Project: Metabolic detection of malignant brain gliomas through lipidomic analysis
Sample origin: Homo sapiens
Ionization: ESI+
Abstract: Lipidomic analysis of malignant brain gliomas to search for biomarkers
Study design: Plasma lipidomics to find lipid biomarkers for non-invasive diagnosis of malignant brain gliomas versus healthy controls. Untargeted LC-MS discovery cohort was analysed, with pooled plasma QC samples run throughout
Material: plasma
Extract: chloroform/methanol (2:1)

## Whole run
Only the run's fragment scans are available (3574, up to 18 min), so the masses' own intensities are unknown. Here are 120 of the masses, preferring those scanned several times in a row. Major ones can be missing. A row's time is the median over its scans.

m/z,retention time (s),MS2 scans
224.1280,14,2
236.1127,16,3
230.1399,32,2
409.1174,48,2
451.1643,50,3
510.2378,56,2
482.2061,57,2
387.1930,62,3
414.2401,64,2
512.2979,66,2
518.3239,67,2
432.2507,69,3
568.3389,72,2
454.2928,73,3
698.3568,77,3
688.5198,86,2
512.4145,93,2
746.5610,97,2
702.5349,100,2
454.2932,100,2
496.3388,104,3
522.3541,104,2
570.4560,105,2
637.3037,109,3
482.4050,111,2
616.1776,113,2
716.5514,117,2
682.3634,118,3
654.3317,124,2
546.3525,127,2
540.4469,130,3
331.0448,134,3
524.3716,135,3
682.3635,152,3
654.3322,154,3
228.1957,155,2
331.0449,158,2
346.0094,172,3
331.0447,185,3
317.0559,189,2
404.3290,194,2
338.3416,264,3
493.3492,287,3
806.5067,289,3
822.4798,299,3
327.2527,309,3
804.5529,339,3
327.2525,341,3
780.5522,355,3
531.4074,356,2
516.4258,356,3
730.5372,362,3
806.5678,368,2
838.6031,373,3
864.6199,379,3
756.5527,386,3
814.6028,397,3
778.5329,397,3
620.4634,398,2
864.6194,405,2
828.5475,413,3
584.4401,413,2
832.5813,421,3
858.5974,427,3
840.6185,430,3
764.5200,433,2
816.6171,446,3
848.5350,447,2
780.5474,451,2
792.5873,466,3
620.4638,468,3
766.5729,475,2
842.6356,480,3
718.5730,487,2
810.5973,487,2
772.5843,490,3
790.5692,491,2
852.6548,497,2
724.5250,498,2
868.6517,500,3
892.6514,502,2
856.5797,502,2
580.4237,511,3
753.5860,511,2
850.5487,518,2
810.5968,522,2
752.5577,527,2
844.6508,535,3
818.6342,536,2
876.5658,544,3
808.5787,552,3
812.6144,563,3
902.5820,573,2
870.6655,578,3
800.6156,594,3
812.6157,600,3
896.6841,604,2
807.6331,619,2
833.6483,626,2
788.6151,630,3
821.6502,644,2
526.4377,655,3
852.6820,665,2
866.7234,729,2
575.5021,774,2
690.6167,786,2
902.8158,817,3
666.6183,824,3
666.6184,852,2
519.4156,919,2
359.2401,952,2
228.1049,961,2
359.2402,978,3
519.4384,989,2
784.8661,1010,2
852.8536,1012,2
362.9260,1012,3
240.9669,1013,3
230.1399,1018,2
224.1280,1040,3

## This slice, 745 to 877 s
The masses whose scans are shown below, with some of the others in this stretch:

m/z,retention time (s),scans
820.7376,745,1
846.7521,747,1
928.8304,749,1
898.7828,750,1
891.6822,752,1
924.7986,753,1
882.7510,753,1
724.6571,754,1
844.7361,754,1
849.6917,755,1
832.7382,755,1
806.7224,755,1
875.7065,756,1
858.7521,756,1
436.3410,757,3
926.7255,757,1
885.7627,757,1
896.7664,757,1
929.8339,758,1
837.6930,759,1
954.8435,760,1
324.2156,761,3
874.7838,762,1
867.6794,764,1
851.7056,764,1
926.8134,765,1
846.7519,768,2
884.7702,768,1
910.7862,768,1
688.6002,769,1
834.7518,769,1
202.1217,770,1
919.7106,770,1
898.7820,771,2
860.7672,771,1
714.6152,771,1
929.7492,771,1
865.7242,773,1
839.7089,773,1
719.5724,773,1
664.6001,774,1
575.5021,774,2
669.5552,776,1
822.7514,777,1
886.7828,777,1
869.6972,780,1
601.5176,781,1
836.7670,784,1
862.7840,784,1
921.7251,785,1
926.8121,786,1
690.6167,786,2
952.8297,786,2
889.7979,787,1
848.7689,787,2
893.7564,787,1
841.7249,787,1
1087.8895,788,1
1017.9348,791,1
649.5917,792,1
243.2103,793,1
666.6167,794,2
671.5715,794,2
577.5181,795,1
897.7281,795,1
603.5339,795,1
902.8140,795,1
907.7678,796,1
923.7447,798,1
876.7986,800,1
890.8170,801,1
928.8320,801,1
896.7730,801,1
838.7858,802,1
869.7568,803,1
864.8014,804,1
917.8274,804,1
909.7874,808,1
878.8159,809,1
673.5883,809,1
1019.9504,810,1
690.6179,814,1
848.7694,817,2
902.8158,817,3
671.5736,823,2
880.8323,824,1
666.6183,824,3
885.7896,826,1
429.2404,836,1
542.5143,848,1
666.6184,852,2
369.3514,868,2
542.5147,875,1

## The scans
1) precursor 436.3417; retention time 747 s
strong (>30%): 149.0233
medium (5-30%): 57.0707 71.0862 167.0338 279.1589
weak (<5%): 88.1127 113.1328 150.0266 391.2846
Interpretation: Likely formula C26H42O4 ([M+NH4]+, ion C26H46NO4+). (p = 0.93).
Peak formulas, by exact mass: m/z 57.0707 C4H9+ | m/z 71.0862 C5H11+ | m/z 149.0233 C8H5O3+ | m/z 167.0338 C8H7O4+ | m/z 279.1589 C16H23O4+
Possible structures for C26H42O4 [M+NH4]+ (probability): Dinonyl phthalate, CCCCCCCCCOC(=O)c1ccccc1C(=O)OCCCCCCCCC 0.11 | Octyl decyl phthalate, CCCCCCCCCCOC(=O)c1ccccc1C(=O)OCCCCCCCC 0.05 | 1-O-heptyl 2-O-undecyl benzene-1,2-dicarboxylate, CCCCCCCCCCCOC(=O)c1ccccc1C(=O)OCCCCCCC 0.04 | bis(2-ethylheptyl) benzene-1,2-dicarboxylate, CCCCCC(CC)COC(=O)c1ccccc1C(=O)OCC(CC)CCCCC 0.03 | other 0.77

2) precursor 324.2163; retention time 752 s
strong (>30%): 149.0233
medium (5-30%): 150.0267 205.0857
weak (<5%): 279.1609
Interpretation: [M+NH4]+ of C18H26O4; a weak lead is 2-O-(3-methylbutyl) 1-O-pentyl benzene-1,2-dicarboxylate, CCCCCOC(=O)c1ccccc1C(=O)OCCC(C)C or something close to it. (p = 0.51).
Peak formulas, by exact mass: m/z 149.0233 C8H5O3+

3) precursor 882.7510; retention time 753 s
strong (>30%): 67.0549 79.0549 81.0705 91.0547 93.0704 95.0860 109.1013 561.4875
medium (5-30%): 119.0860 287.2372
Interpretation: [M+NH4]+ of TG 53:6, C56H96O6 (rule-based lipid annotation).
Peak formulas, by exact mass: m/z 67.0549 C5H7+ | m/z 79.0549 C6H7+ | m/z 81.0705 C6H9+ | m/z 91.0547 C7H7+ | m/z 93.0704 C7H9+ | m/z 95.0860 C7H11+ | m/z 109.1013 C8H13+ | m/z 119.0860 C9H11+ | m/z 287.2372 C20H31O+ | m/z 561.4875 C36H65O4+

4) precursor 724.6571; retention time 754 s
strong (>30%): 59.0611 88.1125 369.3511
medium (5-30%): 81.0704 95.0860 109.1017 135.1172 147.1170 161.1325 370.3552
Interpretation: The ion is C48H86NO3+. (p = 0.92).
Peak formulas, by exact mass: m/z 81.0704 C6H9+ | m/z 95.0860 C7H11+ | m/z 109.1017 C8H13+ | m/z 135.1172 C10H15+ | m/z 147.1170 C11H15+ | m/z 161.1325 C12H17+ | m/z 369.3511 C27H45+

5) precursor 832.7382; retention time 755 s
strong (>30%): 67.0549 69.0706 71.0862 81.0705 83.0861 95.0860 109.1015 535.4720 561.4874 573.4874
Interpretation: [M+NH4]+ of TG 49:3, C52H94O6 (rule-based lipid annotation).
Peak formulas, by exact mass: m/z 67.0549 C5H7+ | m/z 69.0706 C5H9+ | m/z 71.0862 C5H11+ | m/z 81.0705 C6H9+ | m/z 83.0861 C6H11+ | m/z 95.0860 C7H11+ | m/z 109.1015 C8H13+ | m/z 535.4720 C34H63O4+ | m/z 561.4874 C36H65O4+ | m/z 573.4874 C37H65O4+

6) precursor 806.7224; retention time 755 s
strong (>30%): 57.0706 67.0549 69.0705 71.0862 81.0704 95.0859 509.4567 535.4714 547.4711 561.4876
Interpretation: The ion is C50H96NO6+. (p = 1.00).
Peak formulas, by exact mass: m/z 57.0706 C4H9+ | m/z 67.0549 C5H7+ | m/z 69.0705 C5H9+ | m/z 71.0862 C5H11+ | m/z 81.0704 C6H9+ | m/z 95.0859 C7H11+ | m/z 509.4567 C32H61O4+ | m/z 535.4714 C34H63O4+ | m/z 547.4711 C35H63O4+ | m/z 561.4876 C36H65O4+

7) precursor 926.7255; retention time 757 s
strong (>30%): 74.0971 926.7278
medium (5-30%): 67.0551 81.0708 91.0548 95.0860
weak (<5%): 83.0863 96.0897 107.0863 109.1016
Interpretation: Ion formula probably C59H98NaO6+. What was isolated is the M+1 isotope of that ion.

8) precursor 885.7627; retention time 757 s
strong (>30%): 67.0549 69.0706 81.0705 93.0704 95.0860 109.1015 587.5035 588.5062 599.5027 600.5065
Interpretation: Ion formula probably C55H101N2O6+. Another ion of the same compound would help confirm this. (p = 0.73).
Peak formulas, by exact mass: m/z 67.0549 C5H7+ | m/z 69.0706 C5H9+ | m/z 81.0705 C6H9+ | m/z 93.0704 C7H9+ | m/z 95.0860 C7H11+ | m/z 109.1015 C8H13+

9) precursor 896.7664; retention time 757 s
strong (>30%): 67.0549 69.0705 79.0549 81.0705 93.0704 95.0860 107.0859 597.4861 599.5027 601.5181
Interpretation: The ion is C57H102NO6+. (p = 0.99).
Peak formulas, by exact mass: m/z 67.0549 C5H7+ | m/z 69.0705 C5H9+ | m/z 79.0549 C6H7+ | m/z 81.0705 C6H9+ | m/z 93.0704 C7H9+ | m/z 95.0860 C7H11+ | m/z 107.0859 C8H11+ | m/z 597.4861 C39H65O4+ | m/z 599.5027 C39H67O4+ | m/z 601.5181 C39H69O4+

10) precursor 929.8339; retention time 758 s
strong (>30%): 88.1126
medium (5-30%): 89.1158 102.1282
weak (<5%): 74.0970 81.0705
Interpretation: By mass alone: 102.1282 C6H16N+, 88.1126 C5H14N+.

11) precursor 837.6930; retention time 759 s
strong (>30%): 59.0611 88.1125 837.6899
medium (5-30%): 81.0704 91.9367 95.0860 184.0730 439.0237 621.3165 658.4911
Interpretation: Comes out with scan 5, and the two masses fit one molecule, C52H94O6, as [M+NH4]+ there and [M+Na]+ here. Without that clue: By mass alone: 95.0860 C7H11+, 88.1125 C5H14N+, 81.0704 C6H9+, 59.0611 C2H7N2+.

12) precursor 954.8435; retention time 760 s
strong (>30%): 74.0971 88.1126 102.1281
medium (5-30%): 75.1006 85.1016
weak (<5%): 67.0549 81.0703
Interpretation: Ion formula probably C61H112NO6+. (p = 0.77).
Peak formulas, by exact mass: m/z 81.0703 C6H9+ | m/z 85.1016 C6H13+

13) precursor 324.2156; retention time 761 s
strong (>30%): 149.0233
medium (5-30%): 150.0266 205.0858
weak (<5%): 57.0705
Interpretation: [M+NH4]+ of C18H26O4; a weak lead is 2-O-(3-methylbutyl) 1-O-pentyl benzene-1,2-dicarboxylate, CCCCCOC(=O)c1ccccc1C(=O)OCCC(C)C or something close to it. (p = 0.51). Likely class: Benzene and substituted derivatives.
Peak formulas, by exact mass: m/z 149.0233 C8H5O3+

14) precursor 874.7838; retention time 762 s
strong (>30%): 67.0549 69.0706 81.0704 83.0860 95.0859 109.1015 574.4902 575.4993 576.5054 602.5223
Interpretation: The ion is C55H104NO6+. (p = 0.93). Likely class: Glycerolipids.
Peak formulas, by exact mass: m/z 67.0549 C5H7+ | m/z 69.0706 C5H9+ | m/z 81.0704 C6H9+ | m/z 83.0860 C6H11+ | m/z 95.0859 C7H11+ | m/z 109.1015 C8H13+

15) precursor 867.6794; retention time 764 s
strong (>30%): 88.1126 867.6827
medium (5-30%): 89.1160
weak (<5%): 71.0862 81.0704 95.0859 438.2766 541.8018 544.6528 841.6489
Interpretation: Ion formula probably C53H96KO6+. Another ion of the same compound would help confirm this.

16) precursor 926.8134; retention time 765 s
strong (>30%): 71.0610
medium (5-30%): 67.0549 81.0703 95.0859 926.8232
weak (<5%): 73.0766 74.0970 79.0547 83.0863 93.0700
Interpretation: Ion formula probably C59H106NO6+. What was isolated is the M+2 isotope of that ion.

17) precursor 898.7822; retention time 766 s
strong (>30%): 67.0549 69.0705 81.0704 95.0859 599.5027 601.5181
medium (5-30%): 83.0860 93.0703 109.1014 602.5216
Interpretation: triacylglycerol; TG 54:5; C57H100O6; [M+NH4]+. Sum composition; the individual chains are not resolved.
Peak formulas, by exact mass: m/z 67.0549 C5H7+ | m/z 69.0705 C5H9+ | m/z 81.0704 C6H9+ | m/z 83.0860 C6H11+ | m/z 93.0703 C7H9+ | m/z 95.0859 C7H11+ | m/z 109.1014 C8H13+ | m/z 599.5027 C39H67O4+ | m/z 601.5181 C39H69O4+

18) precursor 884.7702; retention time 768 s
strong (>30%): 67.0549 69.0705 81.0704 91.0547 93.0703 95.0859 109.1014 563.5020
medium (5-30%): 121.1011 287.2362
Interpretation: Level 3: TG 53:5 | C56H98O6 | [M+NH4]+.
Peak formulas, by exact mass: m/z 67.0549 C5H7+ | m/z 69.0705 C5H9+ | m/z 81.0704 C6H9+ | m/z 91.0547 C7H7+ | m/z 93.0703 C7H9+ | m/z 95.0859 C7H11+ | m/z 109.1014 C8H13+ | m/z 121.1011 C9H13+ | m/z 287.2362 C20H31O+ | m/z 563.5020 C36H67O4+

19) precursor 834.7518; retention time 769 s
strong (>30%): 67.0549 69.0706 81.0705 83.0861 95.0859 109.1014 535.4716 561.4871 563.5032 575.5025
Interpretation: Level 3: TG 49:2 | C52H96O6 | [M+NH4]+. Sum composition; the individual chains are not resolved.
Peak formulas, by exact mass: m/z 67.0549 C5H7+ | m/z 69.0706 C5H9+ | m/z 81.0705 C6H9+ | m/z 83.0861 C6H11+ | m/z 95.0859 C7H11+ | m/z 109.1014 C8H13+ | m/z 535.4716 C34H63O4+ | m/z 561.4871 C36H65O4+ | m/z 563.5032 C36H67O4+ | m/z 575.5025 C37H67O4+

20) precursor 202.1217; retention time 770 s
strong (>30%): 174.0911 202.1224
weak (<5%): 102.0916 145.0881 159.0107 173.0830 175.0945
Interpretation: [M+H]+ of C13H15NO; best candidate, uncertain: 6-ethoxy-2,4-dimethylquinoline, CCOc1ccc2nc(C)cc(C)c2c1. (p = 0.66).
Peak formulas, by exact mass: m/z 102.0916 C5H12NO+ | m/z 174.0911 C11H12NO+ | m/z 202.1224 precursor
Possible structures for C13H15NO [M+H]+ (probability): 6-ethoxy-2,4-dimethylquinoline, CCOc1ccc2nc(C)cc(C)c2c1 0.66 | other 0.34

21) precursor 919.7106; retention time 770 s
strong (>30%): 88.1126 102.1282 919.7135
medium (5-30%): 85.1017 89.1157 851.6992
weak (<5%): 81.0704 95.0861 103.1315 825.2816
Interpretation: Comes out with scan 17, and together they fit one molecule, C57H100O6, as [M+NH4]+ there and [M+K]+ here. The ion is then C57H100KO6+.

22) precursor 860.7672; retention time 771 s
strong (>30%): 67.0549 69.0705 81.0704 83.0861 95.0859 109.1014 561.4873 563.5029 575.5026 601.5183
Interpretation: Lipid: TG 51:3 (C54H98O6, [M+NH4]+).
Peak formulas, by exact mass: m/z 67.0549 C5H7+ | m/z 69.0705 C5H9+ | m/z 81.0704 C6H9+ | m/z 83.0861 C6H11+ | m/z 95.0859 C7H11+ | m/z 109.1014 C8H13+ | m/z 561.4873 C36H65O4+ | m/z 563.5029 C36H67O4+ | m/z 575.5026 C37H67O4+ | m/z 601.5183 C39H69O4+

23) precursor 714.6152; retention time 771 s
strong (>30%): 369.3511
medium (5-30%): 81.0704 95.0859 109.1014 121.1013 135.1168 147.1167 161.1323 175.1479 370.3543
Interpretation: [M+NH4]+ of CE 22:6, C49H76O2 (rule-based lipid annotation).
Peak formulas, by exact mass: m/z 81.0704 C6H9+ | m/z 95.0859 C7H11+ | m/z 109.1014 C8H13+ | m/z 121.1013 C9H13+ | m/z 135.1168 C10H15+ | m/z 147.1167 C11H15+ | m/z 161.1323 C12H17+ | m/z 175.1479 C13H19+ | m/z 369.3511 C27H45+

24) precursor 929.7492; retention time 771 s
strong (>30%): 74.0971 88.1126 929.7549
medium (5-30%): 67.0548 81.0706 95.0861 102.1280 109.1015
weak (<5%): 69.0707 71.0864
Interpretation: Ion formula probably C59H102NaO6+. Much of the strong signal is not assigned to this ion.

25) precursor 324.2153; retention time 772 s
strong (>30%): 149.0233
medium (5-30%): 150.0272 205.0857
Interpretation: [M+NH4]+ of C18H26O4; a weak lead is 2-O-(3-methylbutyl) 1-O-pentyl benzene-1,2-dicarboxylate, CCCCCOC(=O)c1ccccc1C(=O)OCCC(C)C or something close to it. (p = 0.51).
Peak formulas, by exact mass: m/z 149.0233 C8H5O3+

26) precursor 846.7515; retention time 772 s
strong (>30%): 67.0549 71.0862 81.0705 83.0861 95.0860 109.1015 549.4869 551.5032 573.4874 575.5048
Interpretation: Level 3: TG 50:3 | C53H96O6 | [M+NH4]+.
Peak formulas, by exact mass: m/z 67.0549 C5H7+ | m/z 71.0862 C5H11+ | m/z 81.0705 C6H9+ | m/z 83.0861 C6H11+ | m/z 95.0860 C7H11+ | m/z 109.1015 C8H13+ | m/z 549.4869 C35H65O4+ | m/z 551.5032 C35H67O4+ | m/z 573.4874 C37H65O4+ | m/z 575.5048 C37H67O4+

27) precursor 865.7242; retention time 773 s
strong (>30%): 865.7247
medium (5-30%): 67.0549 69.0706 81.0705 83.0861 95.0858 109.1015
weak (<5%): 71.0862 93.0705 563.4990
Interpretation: Comes out with scan 22, and together they fit one molecule, C54H98O6, as [M+NH4]+ there and [M+Na]+ here. So this ion is probably C54H98NaO6+.
Peak formulas, by exact mass: m/z 67.0549 C5H7+ | m/z 69.0706 C5H9+ | m/z 71.0862 C5H11+ | m/z 81.0705 C6H9+ | m/z 83.0861 C6H11+ | m/z 93.0705 C7H9+ | m/z 95.0858 C7H11+ | m/z 109.1015 C8H13+ | m/z 563.4990 C34H68NaO4+ | m/z 865.7247 precursor

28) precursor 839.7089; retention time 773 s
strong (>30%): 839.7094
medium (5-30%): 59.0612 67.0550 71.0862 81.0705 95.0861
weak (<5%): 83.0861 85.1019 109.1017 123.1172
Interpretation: Comes out with scan 19, and the two masses fit one molecule, C52H96O6, as [M+NH4]+ there and [M+Na]+ here. The ion is then C52H96NaO6+.
Peak formulas, by exact mass: m/z 67.0550 C5H7+ | m/z 71.0862 C5H11+ | m/z 81.0705 C6H9+ | m/z 83.0861 C6H11+ | m/z 85.1019 C6H13+ | m/z 95.0861 C7H11+ | m/z 109.1017 C8H13+ | m/z 123.1172 C9H15+ | m/z 839.7094 precursor

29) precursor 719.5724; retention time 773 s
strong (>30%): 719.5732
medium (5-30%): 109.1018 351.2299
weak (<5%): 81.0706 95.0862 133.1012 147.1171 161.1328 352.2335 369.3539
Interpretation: Comes out with scan 23, and together they fit one molecule, C49H76O2, as [M+NH4]+ there and [M+Na]+ here. Tentatively the lipid CE 22:6 (C49H76O2, [M+Na]+). (p = 0.69).
Peak formulas, by exact mass: m/z 81.0706 C6H9+ | m/z 95.0862 C7H11+ | m/z 109.1018 C8H13+ | m/z 133.1012 C10H13+ | m/z 147.1171 C11H15+ | m/z 161.1328 C12H17+ | m/z 351.2299 C22H32NaO2+ | m/z 369.3539 C27H45+ | m/z 719.5732 precursor

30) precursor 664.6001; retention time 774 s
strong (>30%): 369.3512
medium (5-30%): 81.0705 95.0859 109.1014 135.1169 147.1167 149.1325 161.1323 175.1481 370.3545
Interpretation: Lipid: CE 18:3 (C45H74O2, [M+NH4]+).
Peak formulas, by exact mass: m/z 81.0705 C6H9+ | m/z 95.0859 C7H11+ | m/z 109.1014 C8H13+ | m/z 135.1169 C10H15+ | m/z 147.1167 C11H15+ | m/z 149.1325 C11H17+ | m/z 161.1323 C12H17+ | m/z 175.1481 C13H19+ | m/z 369.3512 C27H45+

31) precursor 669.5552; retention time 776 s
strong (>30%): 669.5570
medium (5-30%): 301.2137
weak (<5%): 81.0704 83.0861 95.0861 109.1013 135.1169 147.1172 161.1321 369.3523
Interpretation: Comes out with scan 30, and the two masses fit one molecule, C45H74O2, as [M+NH4]+ there and [M+Na]+ here. Tentatively the lipid CE 18:3 (C45H74O2, [M+Na]+). (p = 0.54).
Peak formulas, by exact mass: m/z 81.0704 C6H9+ | m/z 83.0861 C6H11+ | m/z 95.0861 C7H11+ | m/z 109.1013 C8H13+ | m/z 135.1169 C10H15+ | m/z 147.1172 C11H15+ | m/z 161.1321 C12H17+ | m/z 301.2137 C18H30NaO2+ | m/z 669.5570 precursor

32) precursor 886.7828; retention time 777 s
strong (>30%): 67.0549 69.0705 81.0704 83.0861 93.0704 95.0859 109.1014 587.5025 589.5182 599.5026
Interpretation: The ion is C56H104NO6+. (p = 1.00).
Peak formulas, by exact mass: m/z 67.0549 C5H7+ | m/z 69.0705 C5H9+ | m/z 81.0704 C6H9+ | m/z 83.0861 C6H11+ | m/z 93.0704 C7H9+ | m/z 95.0859 C7H11+ | m/z 109.1014 C8H13+ | m/z 587.5025 C38H67O4+ | m/z 589.5182 C38H69O4+ | m/z 599.5026 C39H67O4+

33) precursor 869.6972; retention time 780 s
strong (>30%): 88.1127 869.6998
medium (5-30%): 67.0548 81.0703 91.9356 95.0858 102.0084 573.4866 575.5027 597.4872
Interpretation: Ion formula probably C53H98KO6+. Another ion of the same compound would help confirm this.

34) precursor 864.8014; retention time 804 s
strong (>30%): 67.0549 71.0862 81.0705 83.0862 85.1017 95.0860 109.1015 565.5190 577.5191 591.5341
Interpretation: The ion is C54H106NO6+. (p = 0.99).
Peak formulas, by exact mass: m/z 67.0549 C5H7+ | m/z 71.0862 C5H11+ | m/z 81.0705 C6H9+ | m/z 83.0862 C6H11+ | m/z 85.1017 C6H13+ | m/z 95.0860 C7H11+ | m/z 109.1015 C8H13+ | m/z 565.5190 C36H69O4+ | m/z 577.5191 C37H69O4+ | m/z 591.5341 C38H71O4+

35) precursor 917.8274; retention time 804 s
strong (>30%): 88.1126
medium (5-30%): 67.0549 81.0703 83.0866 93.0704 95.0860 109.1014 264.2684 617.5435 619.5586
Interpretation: By mass alone: 109.1014 C8H13+, 95.0860 C7H11+, 93.0704 C7H9+, 88.1126 C5H14N+, 83.0866 C6H11+, 81.0703 C6H9+, 67.0549 C5H7+.

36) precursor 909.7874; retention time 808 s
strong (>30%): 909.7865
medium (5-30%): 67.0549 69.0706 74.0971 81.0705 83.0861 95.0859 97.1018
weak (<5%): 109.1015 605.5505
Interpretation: Likely formula C57H106O6 ([M+Na]+, ion C57H106NaO6+). (p = 0.92).
Peak formulas, by exact mass: m/z 67.0549 C5H7+ | m/z 69.0706 C5H9+ | m/z 81.0705 C6H9+ | m/z 83.0861 C6H11+ | m/z 95.0859 C7H11+ | m/z 97.1018 C7H13+ | m/z 109.1015 C8H13+ | m/z 909.7865 precursor

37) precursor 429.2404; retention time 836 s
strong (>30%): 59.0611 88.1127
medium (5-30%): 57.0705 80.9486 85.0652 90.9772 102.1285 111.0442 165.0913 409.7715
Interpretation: By mass alone: 102.1285 C6H16N+, 88.1127 C5H14N+, 59.0611 C2H7N2+, 57.0705 C4H9+.

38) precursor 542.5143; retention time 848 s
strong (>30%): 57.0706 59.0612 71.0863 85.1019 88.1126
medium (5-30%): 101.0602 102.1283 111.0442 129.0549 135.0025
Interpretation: By mass alone: 102.1283 C6H16N+, 88.1126 C5H14N+, 85.1019 C6H13+, 71.0863 C5H11+, 59.0612 C2H7N2+, 57.0706 C4H9+.

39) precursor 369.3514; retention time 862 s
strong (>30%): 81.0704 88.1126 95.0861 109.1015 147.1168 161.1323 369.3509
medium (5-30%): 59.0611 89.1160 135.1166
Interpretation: [M+H-2H2O]+ of C27H48O2; a weak lead is 5-beta-cholestan-3-beta,6-beta-diol, CC(C)CCCC(C)C1CCC2C3CC(O)C4CC(O)CCC4(C)C3CCC12C or something close to it. (p = 0.66).
Peak formulas, by exact mass: m/z 81.0704 C6H9+ | m/z 95.0861 C7H11+ | m/z 109.1015 C8H13+ | m/z 135.1166 C10H15+ | m/z 147.1168 C11H15+ | m/z 161.1323 C12H17+ | m/z 369.3509 precursor

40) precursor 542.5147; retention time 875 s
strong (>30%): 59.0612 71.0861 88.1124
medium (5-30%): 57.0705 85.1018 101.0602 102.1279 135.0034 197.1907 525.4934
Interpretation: By mass alone: 102.1279 C6H16N+, 88.1124 C5H14N+, 85.1018 C6H13+, 71.0861 C5H11+, 59.0612 C2H7N2+, 57.0705 C4H9+.

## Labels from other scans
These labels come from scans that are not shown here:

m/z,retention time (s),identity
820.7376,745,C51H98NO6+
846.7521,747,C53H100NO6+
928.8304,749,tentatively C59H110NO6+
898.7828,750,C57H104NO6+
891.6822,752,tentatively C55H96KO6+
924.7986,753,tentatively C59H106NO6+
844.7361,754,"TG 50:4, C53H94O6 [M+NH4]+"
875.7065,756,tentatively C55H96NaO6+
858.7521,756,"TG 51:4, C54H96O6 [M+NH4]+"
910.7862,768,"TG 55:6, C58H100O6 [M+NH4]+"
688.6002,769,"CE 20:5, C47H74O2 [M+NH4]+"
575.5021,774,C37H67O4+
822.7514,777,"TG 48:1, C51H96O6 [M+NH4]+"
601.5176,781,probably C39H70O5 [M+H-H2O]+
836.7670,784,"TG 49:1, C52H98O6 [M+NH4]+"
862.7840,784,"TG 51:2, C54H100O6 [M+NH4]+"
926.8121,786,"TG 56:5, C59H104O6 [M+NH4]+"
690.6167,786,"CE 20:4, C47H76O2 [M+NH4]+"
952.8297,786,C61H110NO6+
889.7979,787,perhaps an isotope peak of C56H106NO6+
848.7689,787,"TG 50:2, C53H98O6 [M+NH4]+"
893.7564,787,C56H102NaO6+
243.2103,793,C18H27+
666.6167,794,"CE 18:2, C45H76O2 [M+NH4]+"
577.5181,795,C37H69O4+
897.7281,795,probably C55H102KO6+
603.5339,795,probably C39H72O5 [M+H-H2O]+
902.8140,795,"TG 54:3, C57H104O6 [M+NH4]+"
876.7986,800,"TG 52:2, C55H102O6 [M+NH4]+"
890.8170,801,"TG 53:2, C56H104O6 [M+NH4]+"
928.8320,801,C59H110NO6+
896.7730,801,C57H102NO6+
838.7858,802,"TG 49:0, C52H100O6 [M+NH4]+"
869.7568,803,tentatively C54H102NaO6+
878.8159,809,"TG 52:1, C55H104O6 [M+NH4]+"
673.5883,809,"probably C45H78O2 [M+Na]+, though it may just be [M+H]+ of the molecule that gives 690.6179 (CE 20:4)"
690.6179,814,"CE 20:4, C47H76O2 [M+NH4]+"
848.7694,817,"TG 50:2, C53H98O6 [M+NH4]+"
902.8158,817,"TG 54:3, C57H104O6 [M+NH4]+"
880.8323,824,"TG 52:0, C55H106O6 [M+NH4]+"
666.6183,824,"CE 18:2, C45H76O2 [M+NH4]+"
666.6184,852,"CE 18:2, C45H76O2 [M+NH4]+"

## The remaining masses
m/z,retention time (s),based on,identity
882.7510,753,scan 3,"TG 53:6, C56H96O6 [M+NH4]+"
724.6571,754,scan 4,C48H86NO3+
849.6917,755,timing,probably [M+Na]+ of the molecule that gives 844.7361 (TG 50:4)
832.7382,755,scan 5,"TG 49:3, C52H94O6 [M+NH4]+"
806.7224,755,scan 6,C50H96NO6+
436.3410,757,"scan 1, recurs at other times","probably C26H42O4 [M+NH4]+ (perhaps background, or a peak's tail)"
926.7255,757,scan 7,perhaps an isotope peak of C59H98NaO6+
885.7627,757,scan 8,tentatively C55H101N2O6+
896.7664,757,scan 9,C57H102NO6+
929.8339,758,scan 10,unlabelled
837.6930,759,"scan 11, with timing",probably [M+Na]+ of the molecule that gives 832.7382 (TG 49:3)
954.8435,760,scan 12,tentatively C61H112NO6+
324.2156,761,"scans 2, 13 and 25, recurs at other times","tentatively 2-O-(3-methylbutyl) 1-O-pentyl benzene-1,2-dicarboxylate or an isomer, C18H26O4 [M+NH4]+, usually a lab contaminant (perhaps background, or a peak's tail)"
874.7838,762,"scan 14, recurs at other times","C55H104NO6+ (perhaps background, or a peak's tail)"
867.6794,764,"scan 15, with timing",probably [M+K]+ of the molecule that gives 846.7519 (TG 50:3)
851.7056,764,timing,probably [M+Na]+ of the molecule that gives 846.7519 (TG 50:3)
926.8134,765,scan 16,perhaps an isotope peak of C59H106NO6+
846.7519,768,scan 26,"TG 50:3, C53H96O6 [M+NH4]+"
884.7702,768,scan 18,"TG 53:5, C56H98O6 [M+NH4]+"
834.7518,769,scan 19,"TG 49:2, C52H96O6 [M+NH4]+"
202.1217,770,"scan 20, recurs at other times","tentatively 6-ethoxy-2,4-dimethylquinoline, C13H15NO [M+H]+ (perhaps background, or a peak's tail)"
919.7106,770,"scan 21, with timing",probably [M+K]+ of the molecule that gives 898.7820 (TG 54:5)
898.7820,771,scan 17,"TG 54:5, C57H100O6 [M+NH4]+"
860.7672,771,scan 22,"TG 51:3, C54H98O6 [M+NH4]+"
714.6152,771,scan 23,"CE 22:6, C49H76O2 [M+NH4]+"
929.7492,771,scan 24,tentatively C59H102NaO6+ (the spectrum may be mixed)
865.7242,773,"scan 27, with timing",probably [M+Na]+ of the molecule that gives 860.7672 (TG 51:3)
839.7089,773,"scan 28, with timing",probably [M+Na]+ of the molecule that gives 834.7518 (TG 49:2)
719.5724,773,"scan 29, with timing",probably [M+Na]+ of the molecule that gives 714.6152 (CE 22:6)
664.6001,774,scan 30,"CE 18:3, C45H74O2 [M+NH4]+"
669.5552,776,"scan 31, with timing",probably [M+Na]+ of the molecule that gives 664.6001 (CE 18:3)
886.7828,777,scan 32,C56H104NO6+
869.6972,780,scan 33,tentatively C53H98KO6+
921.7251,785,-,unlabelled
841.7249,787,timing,probably [M+Na]+ of the molecule that gives 836.7670 (TG 49:1)
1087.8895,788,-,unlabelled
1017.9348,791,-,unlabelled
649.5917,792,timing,probably [M+H]+ of the molecule that gives 666.6167 (CE 18:2)
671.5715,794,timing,probably [M+Na]+ of the molecule that gives 666.6167 (CE 18:2)
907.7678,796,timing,probably [M+Na]+ of the molecule that gives 902.8140 (TG 54:3)
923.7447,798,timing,probably [M+K]+ of the molecule that gives 902.8140 (TG 54:3)
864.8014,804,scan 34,C54H106NO6+
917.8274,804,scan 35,unlabelled
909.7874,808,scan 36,probably C57H106O6 [M+Na]+
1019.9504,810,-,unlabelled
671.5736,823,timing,probably [M+Na]+ of the molecule that gives 666.6183 (CE 18:2)
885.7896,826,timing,probably [M+Na]+ of the molecule that gives 880.8323 (TG 52:0)
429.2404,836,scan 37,unlabelled
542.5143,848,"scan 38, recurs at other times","unlabelled (perhaps background, or a peak's tail)"
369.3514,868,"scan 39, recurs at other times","tentatively 5-beta-cholestan-3-beta,6-beta-diol or an isomer, C27H48O2 [M+H-2H2O]+ (perhaps background, or a peak's tail)"
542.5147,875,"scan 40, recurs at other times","unlabelled (perhaps background, or a peak's tail)"

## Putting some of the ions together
- At 754 s, 2 masses probably come from one molecule, TG 50:4 (C53H94O6): 844.7361 [M+NH4]+ and 849.6917 [M+Na]+.
- At 755 s, 2 masses probably come from one molecule, TG 49:3 (C52H94O6): 832.7382 [M+NH4]+ and 837.6930 [M+Na]+.
- At 768 s, 3 masses probably come from one molecule, TG 50:3 (C53H96O6): 846.7519 [M+NH4]+, 851.7056 [M+Na]+ and 867.6794 [M+K]+.
- At 769 s, 2 masses probably come from one molecule, TG 49:2 (C52H96O6): 834.7518 [M+NH4]+ and 839.7089 [M+Na]+.
- At 771 s, 2 masses probably come from one molecule, TG 54:5 (C57H100O6): 898.7820 [M+NH4]+ and 919.7106 [M+K]+.
- At 771 s, 2 masses probably come from one molecule, TG 51:3 (C54H98O6): 860.7672 [M+NH4]+ and 865.7242 [M+Na]+.
- At 771 s, 2 masses probably come from one molecule, CE 22:6 (C49H76O2): 714.6152 [M+NH4]+ and 719.5724 [M+Na]+.
- At 774 s, 2 masses probably come from one molecule, CE 18:3 (C45H74O2): 664.6001 [M+NH4]+ and 669.5552 [M+Na]+.
- At 784 s, 2 masses probably come from one molecule, TG 49:1 (C52H98O6): 836.7670 [M+NH4]+ and 841.7249 [M+Na]+.
- At 794 s, 3 masses probably come from one molecule, CE 18:2 (C45H76O2): 666.6167 [M+NH4]+, 649.5917 [M+H]+ and 671.5715 [M+Na]+.
- At 795 s, 3 masses probably come from one molecule, TG 54:3 (C57H104O6): 902.8140 [M+NH4]+, 907.7678 [M+Na]+ and 923.7447 [M+K]+.
- At 824 s, 2 masses probably come from one molecule, TG 52:0 (C55H106O6): 880.8323 [M+NH4]+ and 885.7896 [M+Na]+.
- At 824 s, 2 masses probably come from one molecule, CE 18:2 (C45H76O2): 666.6183 [M+NH4]+ and 671.5736 [M+Na]+.